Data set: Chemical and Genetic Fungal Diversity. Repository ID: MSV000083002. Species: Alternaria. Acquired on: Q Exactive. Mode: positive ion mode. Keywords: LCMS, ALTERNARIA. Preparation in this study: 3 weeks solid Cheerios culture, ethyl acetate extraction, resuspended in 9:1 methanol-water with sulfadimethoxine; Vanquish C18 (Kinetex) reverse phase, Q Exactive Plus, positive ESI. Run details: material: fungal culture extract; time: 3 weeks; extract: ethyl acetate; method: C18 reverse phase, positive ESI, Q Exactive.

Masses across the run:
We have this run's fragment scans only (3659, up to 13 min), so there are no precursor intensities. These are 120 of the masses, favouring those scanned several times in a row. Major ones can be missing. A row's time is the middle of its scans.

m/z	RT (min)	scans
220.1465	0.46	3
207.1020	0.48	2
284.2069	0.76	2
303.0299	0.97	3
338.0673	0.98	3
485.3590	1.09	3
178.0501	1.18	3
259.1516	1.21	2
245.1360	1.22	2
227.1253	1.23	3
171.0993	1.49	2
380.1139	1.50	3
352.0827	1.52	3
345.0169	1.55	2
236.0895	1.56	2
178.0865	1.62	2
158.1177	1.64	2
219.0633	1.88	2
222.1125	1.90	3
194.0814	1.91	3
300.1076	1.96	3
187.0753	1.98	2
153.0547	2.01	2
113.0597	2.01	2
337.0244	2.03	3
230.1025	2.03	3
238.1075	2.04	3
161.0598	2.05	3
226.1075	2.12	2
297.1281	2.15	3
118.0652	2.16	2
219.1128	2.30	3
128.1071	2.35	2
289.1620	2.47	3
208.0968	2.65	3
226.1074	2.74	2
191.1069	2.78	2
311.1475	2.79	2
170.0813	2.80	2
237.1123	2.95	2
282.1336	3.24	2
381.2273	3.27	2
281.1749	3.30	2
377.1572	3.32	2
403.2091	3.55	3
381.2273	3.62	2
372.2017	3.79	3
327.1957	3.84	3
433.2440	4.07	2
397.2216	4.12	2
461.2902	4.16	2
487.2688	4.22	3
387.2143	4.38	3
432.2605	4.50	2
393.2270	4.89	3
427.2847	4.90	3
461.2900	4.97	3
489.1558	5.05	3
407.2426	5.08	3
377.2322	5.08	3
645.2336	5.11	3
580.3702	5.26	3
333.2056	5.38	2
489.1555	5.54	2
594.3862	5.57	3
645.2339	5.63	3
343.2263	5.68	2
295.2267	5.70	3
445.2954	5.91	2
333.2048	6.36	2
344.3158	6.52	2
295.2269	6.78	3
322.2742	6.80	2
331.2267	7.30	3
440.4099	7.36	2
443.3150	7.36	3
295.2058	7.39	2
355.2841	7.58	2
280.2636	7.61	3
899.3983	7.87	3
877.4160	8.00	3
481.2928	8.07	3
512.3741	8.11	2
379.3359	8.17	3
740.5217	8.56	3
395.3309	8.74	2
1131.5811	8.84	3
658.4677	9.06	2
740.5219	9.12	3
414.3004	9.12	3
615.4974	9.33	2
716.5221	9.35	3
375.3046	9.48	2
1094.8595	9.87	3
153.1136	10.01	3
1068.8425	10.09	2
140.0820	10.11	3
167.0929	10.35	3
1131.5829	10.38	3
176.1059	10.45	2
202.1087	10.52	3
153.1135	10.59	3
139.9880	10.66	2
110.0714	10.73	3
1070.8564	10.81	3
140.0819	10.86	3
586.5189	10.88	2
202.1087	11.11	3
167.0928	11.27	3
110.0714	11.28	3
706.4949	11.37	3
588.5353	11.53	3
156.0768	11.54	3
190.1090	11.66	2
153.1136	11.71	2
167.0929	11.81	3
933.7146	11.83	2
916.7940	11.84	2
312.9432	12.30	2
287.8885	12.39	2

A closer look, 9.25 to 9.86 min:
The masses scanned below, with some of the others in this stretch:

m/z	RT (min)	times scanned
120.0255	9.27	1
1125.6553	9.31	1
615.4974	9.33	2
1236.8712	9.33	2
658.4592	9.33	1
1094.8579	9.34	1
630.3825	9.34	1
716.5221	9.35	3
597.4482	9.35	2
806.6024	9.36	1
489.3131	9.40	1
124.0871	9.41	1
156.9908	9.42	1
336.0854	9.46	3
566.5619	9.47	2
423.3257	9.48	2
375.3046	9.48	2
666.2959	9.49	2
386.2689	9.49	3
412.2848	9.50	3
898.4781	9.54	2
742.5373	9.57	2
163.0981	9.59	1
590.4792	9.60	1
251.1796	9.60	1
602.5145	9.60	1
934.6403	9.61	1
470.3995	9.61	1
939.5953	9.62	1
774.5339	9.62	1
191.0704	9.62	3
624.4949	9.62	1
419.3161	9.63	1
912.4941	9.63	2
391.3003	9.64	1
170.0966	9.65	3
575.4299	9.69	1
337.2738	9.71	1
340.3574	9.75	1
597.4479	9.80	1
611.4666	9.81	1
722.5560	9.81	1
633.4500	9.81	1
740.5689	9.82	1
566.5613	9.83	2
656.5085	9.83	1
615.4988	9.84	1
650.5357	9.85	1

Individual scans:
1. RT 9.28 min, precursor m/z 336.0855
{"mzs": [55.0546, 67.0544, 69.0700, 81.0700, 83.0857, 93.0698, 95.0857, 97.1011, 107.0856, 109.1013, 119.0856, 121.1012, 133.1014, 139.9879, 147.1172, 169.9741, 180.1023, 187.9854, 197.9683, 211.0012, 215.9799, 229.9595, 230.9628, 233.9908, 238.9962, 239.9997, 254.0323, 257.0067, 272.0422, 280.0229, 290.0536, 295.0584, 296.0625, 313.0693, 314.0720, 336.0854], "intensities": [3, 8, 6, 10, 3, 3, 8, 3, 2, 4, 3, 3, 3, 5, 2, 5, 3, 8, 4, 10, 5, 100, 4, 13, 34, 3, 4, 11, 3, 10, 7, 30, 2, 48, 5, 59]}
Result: Fragments with one fitting formula: 95.0857 C7H11+, 81.0700 C6H9+, 69.0700 C5H9+, 67.0544 C5H7+.

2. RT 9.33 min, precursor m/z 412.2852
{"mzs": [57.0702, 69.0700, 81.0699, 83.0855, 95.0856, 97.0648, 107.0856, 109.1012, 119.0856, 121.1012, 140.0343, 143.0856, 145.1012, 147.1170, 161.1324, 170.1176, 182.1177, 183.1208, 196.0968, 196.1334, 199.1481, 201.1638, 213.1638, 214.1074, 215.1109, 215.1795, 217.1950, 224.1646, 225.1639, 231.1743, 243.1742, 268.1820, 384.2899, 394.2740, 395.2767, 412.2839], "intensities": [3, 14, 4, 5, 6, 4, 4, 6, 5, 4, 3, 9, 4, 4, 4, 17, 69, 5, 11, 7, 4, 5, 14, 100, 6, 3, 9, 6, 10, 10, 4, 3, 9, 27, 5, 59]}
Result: The ion is C26H38NO3+. (p = 0.99). Likely class: Prenol lipids.
Fragment ions:
m/z 69.0700 C5H9+
m/z 83.0855 C6H11+
m/z 95.0856 C7H11+
m/z 97.0648 C6H9O+
m/z 109.1012 C8H13+
m/z 119.0856 C9H11+
m/z 121.1012 C9H13+
m/z 143.0856 C11H11+
m/z 161.1324 C12H17+
m/z 170.1176 C9H16NO2+
m/z 182.1177 C10H16NO2+
m/z 196.0968 C10H14NO3+
m/z 196.1334 C11H18NO2+
m/z 201.1638 C15H21+
m/z 213.1638 C16H21+
m/z 217.1950 C16H25+
m/z 224.1646 C13H22NO2+
m/z 225.1639 C17H21+
m/z 231.1743 C16H23O+
m/z 243.1742 C17H23O+
m/z 384.2899 C25H38NO2+
m/z 394.2740 C26H36NO2+
m/z 412.2839 precursor

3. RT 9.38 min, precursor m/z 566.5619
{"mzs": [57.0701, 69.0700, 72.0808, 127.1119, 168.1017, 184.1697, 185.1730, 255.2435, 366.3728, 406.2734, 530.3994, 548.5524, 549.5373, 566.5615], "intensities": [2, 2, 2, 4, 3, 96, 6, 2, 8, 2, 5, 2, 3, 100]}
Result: C35H72N3O2+; most likely C35H71N3O2 as [M+H]+. No structure assigned. (p = 0.88). Likely class: Fatty Acyls.
Candidates for C35H71N3O2 [M+H]+, with the chance of each:
CCCCCCCCCCCCCCCCCCCC(=O)NCCCCNCCCNC(=O)CCCCCCC (in silico) 14%
none of these 86%
Fragment ions:
m/z 127.1119 C8H15O+
m/z 184.1697 C11H22NO+
m/z 366.3728 C24H48NO+
m/z 566.5615 precursor

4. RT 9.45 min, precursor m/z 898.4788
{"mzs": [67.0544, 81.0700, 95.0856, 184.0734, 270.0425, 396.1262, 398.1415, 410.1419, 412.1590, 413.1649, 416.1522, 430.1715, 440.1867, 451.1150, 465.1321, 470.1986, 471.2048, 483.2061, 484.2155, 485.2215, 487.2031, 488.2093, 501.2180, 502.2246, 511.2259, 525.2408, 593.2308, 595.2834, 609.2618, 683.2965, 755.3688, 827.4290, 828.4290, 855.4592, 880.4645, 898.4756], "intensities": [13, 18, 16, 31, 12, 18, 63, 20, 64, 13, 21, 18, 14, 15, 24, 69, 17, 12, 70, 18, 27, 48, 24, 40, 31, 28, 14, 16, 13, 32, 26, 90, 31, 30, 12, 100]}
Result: Fragments with one fitting formula: 95.0856 C7H11+, 81.0700 C6H9+, 67.0544 C5H7+.

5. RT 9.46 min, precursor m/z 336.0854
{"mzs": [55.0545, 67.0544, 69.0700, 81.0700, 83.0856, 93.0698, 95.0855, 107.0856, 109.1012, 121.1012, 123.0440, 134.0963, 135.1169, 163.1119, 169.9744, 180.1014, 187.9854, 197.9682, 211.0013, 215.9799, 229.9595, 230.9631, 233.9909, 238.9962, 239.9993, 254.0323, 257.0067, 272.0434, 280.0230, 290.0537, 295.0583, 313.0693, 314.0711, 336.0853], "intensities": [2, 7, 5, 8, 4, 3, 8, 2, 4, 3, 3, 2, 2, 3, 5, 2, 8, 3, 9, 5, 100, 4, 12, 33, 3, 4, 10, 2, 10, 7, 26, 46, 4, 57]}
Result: Neutral losses: C4H8 to 280.0230. Fragments with one fitting formula: 95.0855 C7H11+, 81.0700 C6H9+, 69.0700 C5H9+, 67.0544 C5H7+.

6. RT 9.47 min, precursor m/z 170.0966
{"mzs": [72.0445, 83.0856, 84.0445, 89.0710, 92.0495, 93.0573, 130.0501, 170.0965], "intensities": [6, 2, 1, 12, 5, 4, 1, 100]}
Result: The ion is C12H12N+.

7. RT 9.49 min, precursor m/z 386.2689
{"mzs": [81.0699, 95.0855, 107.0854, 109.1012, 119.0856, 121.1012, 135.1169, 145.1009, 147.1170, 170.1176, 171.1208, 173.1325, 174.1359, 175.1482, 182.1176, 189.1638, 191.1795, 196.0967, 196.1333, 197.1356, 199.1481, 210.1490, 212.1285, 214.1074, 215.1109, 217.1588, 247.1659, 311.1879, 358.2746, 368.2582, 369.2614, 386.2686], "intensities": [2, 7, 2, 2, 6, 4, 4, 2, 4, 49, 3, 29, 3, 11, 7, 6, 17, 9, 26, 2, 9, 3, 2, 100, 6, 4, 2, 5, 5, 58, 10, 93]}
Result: C24H36NO3+; most likely C24H35NO3 as [M+H]+. No structure assigned. (p = 0.92).
Fragment ions:
m/z 95.0855 C7H11+
m/z 119.0856 C9H11+
m/z 170.1176 C9H16NO2+
m/z 173.1325 C13H17+
m/z 175.1482 C13H19+
m/z 182.1176 C10H16NO2+
m/z 189.1638 C14H21+
m/z 191.1795 C14H23+
m/z 196.0967 C10H14NO3+
m/z 196.1333 C11H18NO2+
m/z 199.1481 C15H19+
m/z 358.2746 C23H36NO2+
m/z 368.2582 C24H34NO2+
m/z 386.2686 precursor

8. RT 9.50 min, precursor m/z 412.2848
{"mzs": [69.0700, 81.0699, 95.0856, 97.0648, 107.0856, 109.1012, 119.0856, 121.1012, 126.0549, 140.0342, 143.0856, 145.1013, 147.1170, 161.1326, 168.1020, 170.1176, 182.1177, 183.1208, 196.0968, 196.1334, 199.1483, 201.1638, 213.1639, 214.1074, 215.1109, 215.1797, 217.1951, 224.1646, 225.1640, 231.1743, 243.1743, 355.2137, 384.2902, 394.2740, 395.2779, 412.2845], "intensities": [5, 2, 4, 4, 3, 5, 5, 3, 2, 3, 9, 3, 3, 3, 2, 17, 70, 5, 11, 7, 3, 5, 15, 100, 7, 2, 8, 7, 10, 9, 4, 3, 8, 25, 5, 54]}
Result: The ion is C26H38NO3+. (p = 0.99). Likely class: Prenol lipids.
Fragment ions:
m/z 69.0700 C5H9+
m/z 95.0856 C7H11+
m/z 97.0648 C6H9O+
m/z 109.1012 C8H13+
m/z 119.0856 C9H11+
m/z 143.0856 C11H11+
m/z 170.1176 C9H16NO2+
m/z 182.1177 C10H16NO2+
m/z 196.0968 C10H14NO3+
m/z 196.1334 C11H18NO2+
m/z 201.1638 C15H21+
m/z 213.1639 C16H21+
m/z 217.1951 C16H25+
m/z 224.1646 C13H22NO2+
m/z 225.1640 C17H21+
m/z 231.1743 C16H23O+
m/z 243.1743 C17H23O+
m/z 384.2902 C25H38NO2+
m/z 394.2740 C26H36NO2+
m/z 412.2845 precursor

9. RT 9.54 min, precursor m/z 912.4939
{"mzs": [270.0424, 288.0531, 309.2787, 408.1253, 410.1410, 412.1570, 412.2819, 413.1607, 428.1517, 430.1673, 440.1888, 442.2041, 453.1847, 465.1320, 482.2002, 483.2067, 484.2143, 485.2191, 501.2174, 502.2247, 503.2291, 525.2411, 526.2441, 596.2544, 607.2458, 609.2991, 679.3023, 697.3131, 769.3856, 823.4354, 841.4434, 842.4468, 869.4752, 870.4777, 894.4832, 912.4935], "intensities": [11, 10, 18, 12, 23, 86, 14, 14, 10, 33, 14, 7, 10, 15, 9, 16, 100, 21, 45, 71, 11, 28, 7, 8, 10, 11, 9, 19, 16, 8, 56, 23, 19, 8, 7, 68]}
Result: Unassigned.

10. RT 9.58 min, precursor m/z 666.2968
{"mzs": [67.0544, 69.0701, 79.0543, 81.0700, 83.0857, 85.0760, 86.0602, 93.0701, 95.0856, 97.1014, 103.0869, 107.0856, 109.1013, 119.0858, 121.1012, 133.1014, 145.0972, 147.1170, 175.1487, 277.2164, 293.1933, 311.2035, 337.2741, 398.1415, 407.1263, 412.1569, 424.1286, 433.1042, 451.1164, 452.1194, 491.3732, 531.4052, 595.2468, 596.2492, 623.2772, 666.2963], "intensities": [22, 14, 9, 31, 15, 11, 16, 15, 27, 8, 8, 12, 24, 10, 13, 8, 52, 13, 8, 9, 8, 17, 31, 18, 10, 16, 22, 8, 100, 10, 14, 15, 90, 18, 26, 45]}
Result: Fragments with one fitting formula: 147.1170 C11H15+, 145.0972 C6H13N2O2+, 133.1014 C10H13+, 121.1012 C9H13+, 119.0858 C9H11+, 109.1013 C8H13+, 107.0856 C8H11+, 103.0869 C4H11N2O+, 97.1014 C7H13+, 95.0856 C7H11+, 93.0701 C7H9+, 86.0602 C4H8NO+, 85.0760 C4H9N2+, 83.0857 C6H11+, 81.0700 C6H9+, 79.0543 C6H7+, 69.0701 C5H9+, 67.0544 C5H7+.

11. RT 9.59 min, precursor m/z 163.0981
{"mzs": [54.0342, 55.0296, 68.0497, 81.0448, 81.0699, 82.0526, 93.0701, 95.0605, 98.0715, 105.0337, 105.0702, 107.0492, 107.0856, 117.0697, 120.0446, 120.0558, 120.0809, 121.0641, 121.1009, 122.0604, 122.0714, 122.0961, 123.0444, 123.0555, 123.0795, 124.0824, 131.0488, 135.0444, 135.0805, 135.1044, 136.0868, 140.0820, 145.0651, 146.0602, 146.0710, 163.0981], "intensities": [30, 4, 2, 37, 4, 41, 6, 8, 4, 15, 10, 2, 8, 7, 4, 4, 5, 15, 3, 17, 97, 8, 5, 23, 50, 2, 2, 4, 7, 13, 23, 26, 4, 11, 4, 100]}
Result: The ion is C8H11N4+. (p = 1.00).
Fragment ions:
m/z 54.0342 C3H4N+
m/z 55.0296 C2H3N2+
m/z 81.0448 C4H5N2+
m/z 81.0699 C6H9+
m/z 95.0605 C5H7N2+
m/z 120.0558 C6H6N3+
m/z 121.0641 C6H7N3+•
m/z 122.0714 C6H8N3+
m/z 123.0795 C6H9N3+•
m/z 136.0868 C7H10N3+
m/z 163.0981 precursor

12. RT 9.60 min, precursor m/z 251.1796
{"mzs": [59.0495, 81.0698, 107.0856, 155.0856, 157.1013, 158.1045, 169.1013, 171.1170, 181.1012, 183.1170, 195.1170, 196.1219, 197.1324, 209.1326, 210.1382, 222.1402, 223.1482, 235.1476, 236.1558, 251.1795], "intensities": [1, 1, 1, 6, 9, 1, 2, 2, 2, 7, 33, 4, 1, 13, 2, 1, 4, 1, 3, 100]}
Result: The ion is C19H23+. (p = 0.99).
Fragment ions:
m/z 155.0856 C12H11+
m/z 157.1013 C12H13+
m/z 169.1013 C13H13+
m/z 171.1170 C13H15+
m/z 181.1012 C14H13+
m/z 183.1170 C14H15+
m/z 195.1170 C15H15+
m/z 209.1326 C16H17+
m/z 223.1482 C17H19+
m/z 251.1795 precursor

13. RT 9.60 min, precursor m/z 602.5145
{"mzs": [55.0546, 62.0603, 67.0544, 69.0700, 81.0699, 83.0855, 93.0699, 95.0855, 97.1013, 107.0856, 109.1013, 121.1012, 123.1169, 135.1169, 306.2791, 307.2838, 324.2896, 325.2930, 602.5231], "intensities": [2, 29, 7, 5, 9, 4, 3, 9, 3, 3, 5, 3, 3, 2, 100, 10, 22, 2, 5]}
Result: Tentative composition C38H68NO4+. (p = 0.85).
Fragment ions:
m/z 62.0603 C2H8NO+
m/z 67.0544 C5H7+
m/z 69.0700 C5H9+
m/z 81.0699 C6H9+
m/z 95.0855 C7H11+
m/z 109.1013 C8H13+
m/z 306.2791 C20H36NO+
m/z 324.2896 C20H38NO2+

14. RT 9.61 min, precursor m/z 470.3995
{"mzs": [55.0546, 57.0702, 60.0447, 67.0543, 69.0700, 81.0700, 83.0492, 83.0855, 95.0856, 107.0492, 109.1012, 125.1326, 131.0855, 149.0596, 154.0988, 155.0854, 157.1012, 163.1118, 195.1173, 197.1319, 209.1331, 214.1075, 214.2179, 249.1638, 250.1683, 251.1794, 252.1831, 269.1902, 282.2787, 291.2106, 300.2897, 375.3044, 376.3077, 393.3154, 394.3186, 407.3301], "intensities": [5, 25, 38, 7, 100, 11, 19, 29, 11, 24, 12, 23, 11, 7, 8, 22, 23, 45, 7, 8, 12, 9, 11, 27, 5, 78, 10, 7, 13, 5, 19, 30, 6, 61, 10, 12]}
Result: Tentative composition C31H52NO2+. (p = 0.57).
Fragment ions:
m/z 55.0546 C4H7+
m/z 57.0702 C4H9+
m/z 67.0543 C5H7+
m/z 69.0700 C5H9+
m/z 81.0700 C6H9+
m/z 83.0492 C5H7O+
m/z 83.0855 C6H11+
m/z 95.0856 C7H11+
m/z 107.0492 C7H7O+
m/z 109.1012 C8H13+
m/z 125.1326 C9H17+
m/z 131.0855 C10H11+
m/z 149.0596 C9H9O2+
m/z 155.0854 C12H11+
m/z 157.1012 C12H13+
m/z 163.1118 C11H15O+
m/z 195.1173 C15H15+
m/z 197.1319 C15H17+
m/z 209.1331 C16H17+
m/z 249.1638 C19H21+
m/z 251.1794 C19H23+
m/z 269.1902 C19H25O+
m/z 282.2787 C18H36NO+
m/z 300.2897 C18H38NO2+
m/z 375.3044 C28H39+
m/z 393.3154 C28H41O+
m/z 407.3301 C29H43O+

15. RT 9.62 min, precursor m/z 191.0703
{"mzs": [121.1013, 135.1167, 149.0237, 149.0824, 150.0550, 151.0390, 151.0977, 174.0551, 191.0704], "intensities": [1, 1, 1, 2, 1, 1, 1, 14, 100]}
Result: The ion is C11H11O3+. A better scan would help confirm this.

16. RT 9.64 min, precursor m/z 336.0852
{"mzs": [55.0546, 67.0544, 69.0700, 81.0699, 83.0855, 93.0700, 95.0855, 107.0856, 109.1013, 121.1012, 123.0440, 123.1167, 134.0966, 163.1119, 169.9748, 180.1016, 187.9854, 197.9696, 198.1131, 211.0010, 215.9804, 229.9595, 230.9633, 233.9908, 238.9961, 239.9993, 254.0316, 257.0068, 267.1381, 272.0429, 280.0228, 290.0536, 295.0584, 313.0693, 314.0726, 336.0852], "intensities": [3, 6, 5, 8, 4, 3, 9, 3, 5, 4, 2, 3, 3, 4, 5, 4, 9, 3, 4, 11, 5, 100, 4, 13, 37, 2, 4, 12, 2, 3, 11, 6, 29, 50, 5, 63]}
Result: Neutral losses: C4H8 to 280.0228. Fragments with one fitting formula: 95.0855 C7H11+, 81.0699 C6H9+, 69.0700 C5H9+, 67.0544 C5H7+.

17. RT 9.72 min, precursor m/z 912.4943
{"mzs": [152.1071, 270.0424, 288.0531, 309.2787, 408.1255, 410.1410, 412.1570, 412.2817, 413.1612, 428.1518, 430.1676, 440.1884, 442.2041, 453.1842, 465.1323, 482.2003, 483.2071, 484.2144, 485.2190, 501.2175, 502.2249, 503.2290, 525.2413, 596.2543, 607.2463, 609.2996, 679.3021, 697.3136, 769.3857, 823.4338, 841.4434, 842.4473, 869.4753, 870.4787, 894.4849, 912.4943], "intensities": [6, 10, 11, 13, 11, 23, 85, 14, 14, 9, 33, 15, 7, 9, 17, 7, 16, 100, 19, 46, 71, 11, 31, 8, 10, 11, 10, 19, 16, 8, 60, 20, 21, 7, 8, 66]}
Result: Fragments with one fitting formula: 152.1071 C9H14NO+.

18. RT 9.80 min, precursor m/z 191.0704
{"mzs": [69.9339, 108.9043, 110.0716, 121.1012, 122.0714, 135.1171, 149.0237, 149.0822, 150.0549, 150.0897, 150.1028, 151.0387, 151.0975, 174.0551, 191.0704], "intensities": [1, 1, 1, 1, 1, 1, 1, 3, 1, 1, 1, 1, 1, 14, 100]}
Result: The ion is C11H11O3+. A better scan would help confirm this.

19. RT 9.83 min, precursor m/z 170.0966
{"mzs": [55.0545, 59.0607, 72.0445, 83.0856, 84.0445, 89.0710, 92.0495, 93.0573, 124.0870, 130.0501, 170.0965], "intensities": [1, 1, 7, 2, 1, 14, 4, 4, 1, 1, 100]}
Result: The ion is C12H12N+.

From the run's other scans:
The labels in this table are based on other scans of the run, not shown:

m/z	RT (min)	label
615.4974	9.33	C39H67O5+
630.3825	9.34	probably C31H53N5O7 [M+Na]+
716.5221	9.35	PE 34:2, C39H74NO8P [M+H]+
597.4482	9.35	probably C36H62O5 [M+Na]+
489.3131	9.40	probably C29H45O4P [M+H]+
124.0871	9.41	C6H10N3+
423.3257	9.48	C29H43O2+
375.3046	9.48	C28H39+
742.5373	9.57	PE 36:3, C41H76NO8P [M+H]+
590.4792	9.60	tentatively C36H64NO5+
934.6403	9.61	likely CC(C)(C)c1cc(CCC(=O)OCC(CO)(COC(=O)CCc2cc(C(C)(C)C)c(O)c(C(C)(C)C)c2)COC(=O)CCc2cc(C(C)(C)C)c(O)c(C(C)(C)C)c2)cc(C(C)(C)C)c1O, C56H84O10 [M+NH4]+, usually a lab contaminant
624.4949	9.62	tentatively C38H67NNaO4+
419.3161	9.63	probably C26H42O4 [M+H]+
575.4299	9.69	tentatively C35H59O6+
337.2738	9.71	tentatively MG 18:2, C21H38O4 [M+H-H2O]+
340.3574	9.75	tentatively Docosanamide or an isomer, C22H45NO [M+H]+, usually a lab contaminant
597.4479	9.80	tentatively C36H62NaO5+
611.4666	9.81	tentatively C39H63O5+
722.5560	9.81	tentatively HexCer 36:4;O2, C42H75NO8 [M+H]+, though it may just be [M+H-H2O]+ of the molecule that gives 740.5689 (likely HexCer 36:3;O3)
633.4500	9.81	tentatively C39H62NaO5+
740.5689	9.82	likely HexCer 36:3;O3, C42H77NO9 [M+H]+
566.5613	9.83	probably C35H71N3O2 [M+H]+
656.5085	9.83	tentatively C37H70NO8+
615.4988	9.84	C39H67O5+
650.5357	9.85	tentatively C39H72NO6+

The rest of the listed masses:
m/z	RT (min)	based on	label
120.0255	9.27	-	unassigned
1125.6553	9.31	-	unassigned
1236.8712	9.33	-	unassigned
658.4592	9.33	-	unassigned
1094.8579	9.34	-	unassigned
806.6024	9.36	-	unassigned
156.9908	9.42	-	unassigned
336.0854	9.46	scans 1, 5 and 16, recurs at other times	unassigned (perhaps background, or a peak's tail)
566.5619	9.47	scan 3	probably C35H71N3O2 [M+H]+
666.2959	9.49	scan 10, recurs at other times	unassigned (perhaps background, or a peak's tail)
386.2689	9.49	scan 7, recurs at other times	probably C24H35NO3 [M+H]+ (perhaps background, or a peak's tail)
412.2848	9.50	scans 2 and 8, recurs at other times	C26H38NO3+ (perhaps background, or a peak's tail)
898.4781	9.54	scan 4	unassigned
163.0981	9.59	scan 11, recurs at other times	C8H11N4+ (perhaps background, or a peak's tail)
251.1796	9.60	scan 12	C19H23+
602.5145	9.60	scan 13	tentatively C38H68NO4+
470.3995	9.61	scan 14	tentatively C31H52NO2+
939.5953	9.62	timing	probably [M+Na]+ of the molecule that gives 934.6403 (C56H84O10), usually a lab contaminant
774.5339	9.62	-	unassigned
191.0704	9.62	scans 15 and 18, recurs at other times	probably C11H11O3+ (perhaps background, or a peak's tail)
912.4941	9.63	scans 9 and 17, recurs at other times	unassigned (perhaps background, or a peak's tail)
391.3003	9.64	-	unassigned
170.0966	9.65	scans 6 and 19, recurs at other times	probably C12H12N+ (perhaps background, or a peak's tail)

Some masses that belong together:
- At 9.61 min, 2 masses probably come from one molecule, likely CC(C)(C)c1cc(CCC(=O)OCC(CO)(COC(=O)CCc2cc(C(C)(C)C)c(O)c(C(C)(C)C)c2)COC(=O)CCc2cc(C(C)(C)C)c(O)c(C(C)(C)C)c2)cc(C(C)(C)C)c1O (C56H84O10), usually a lab contaminant: 934.6403 [M+NH4]+ and 939.5953 [M+Na]+.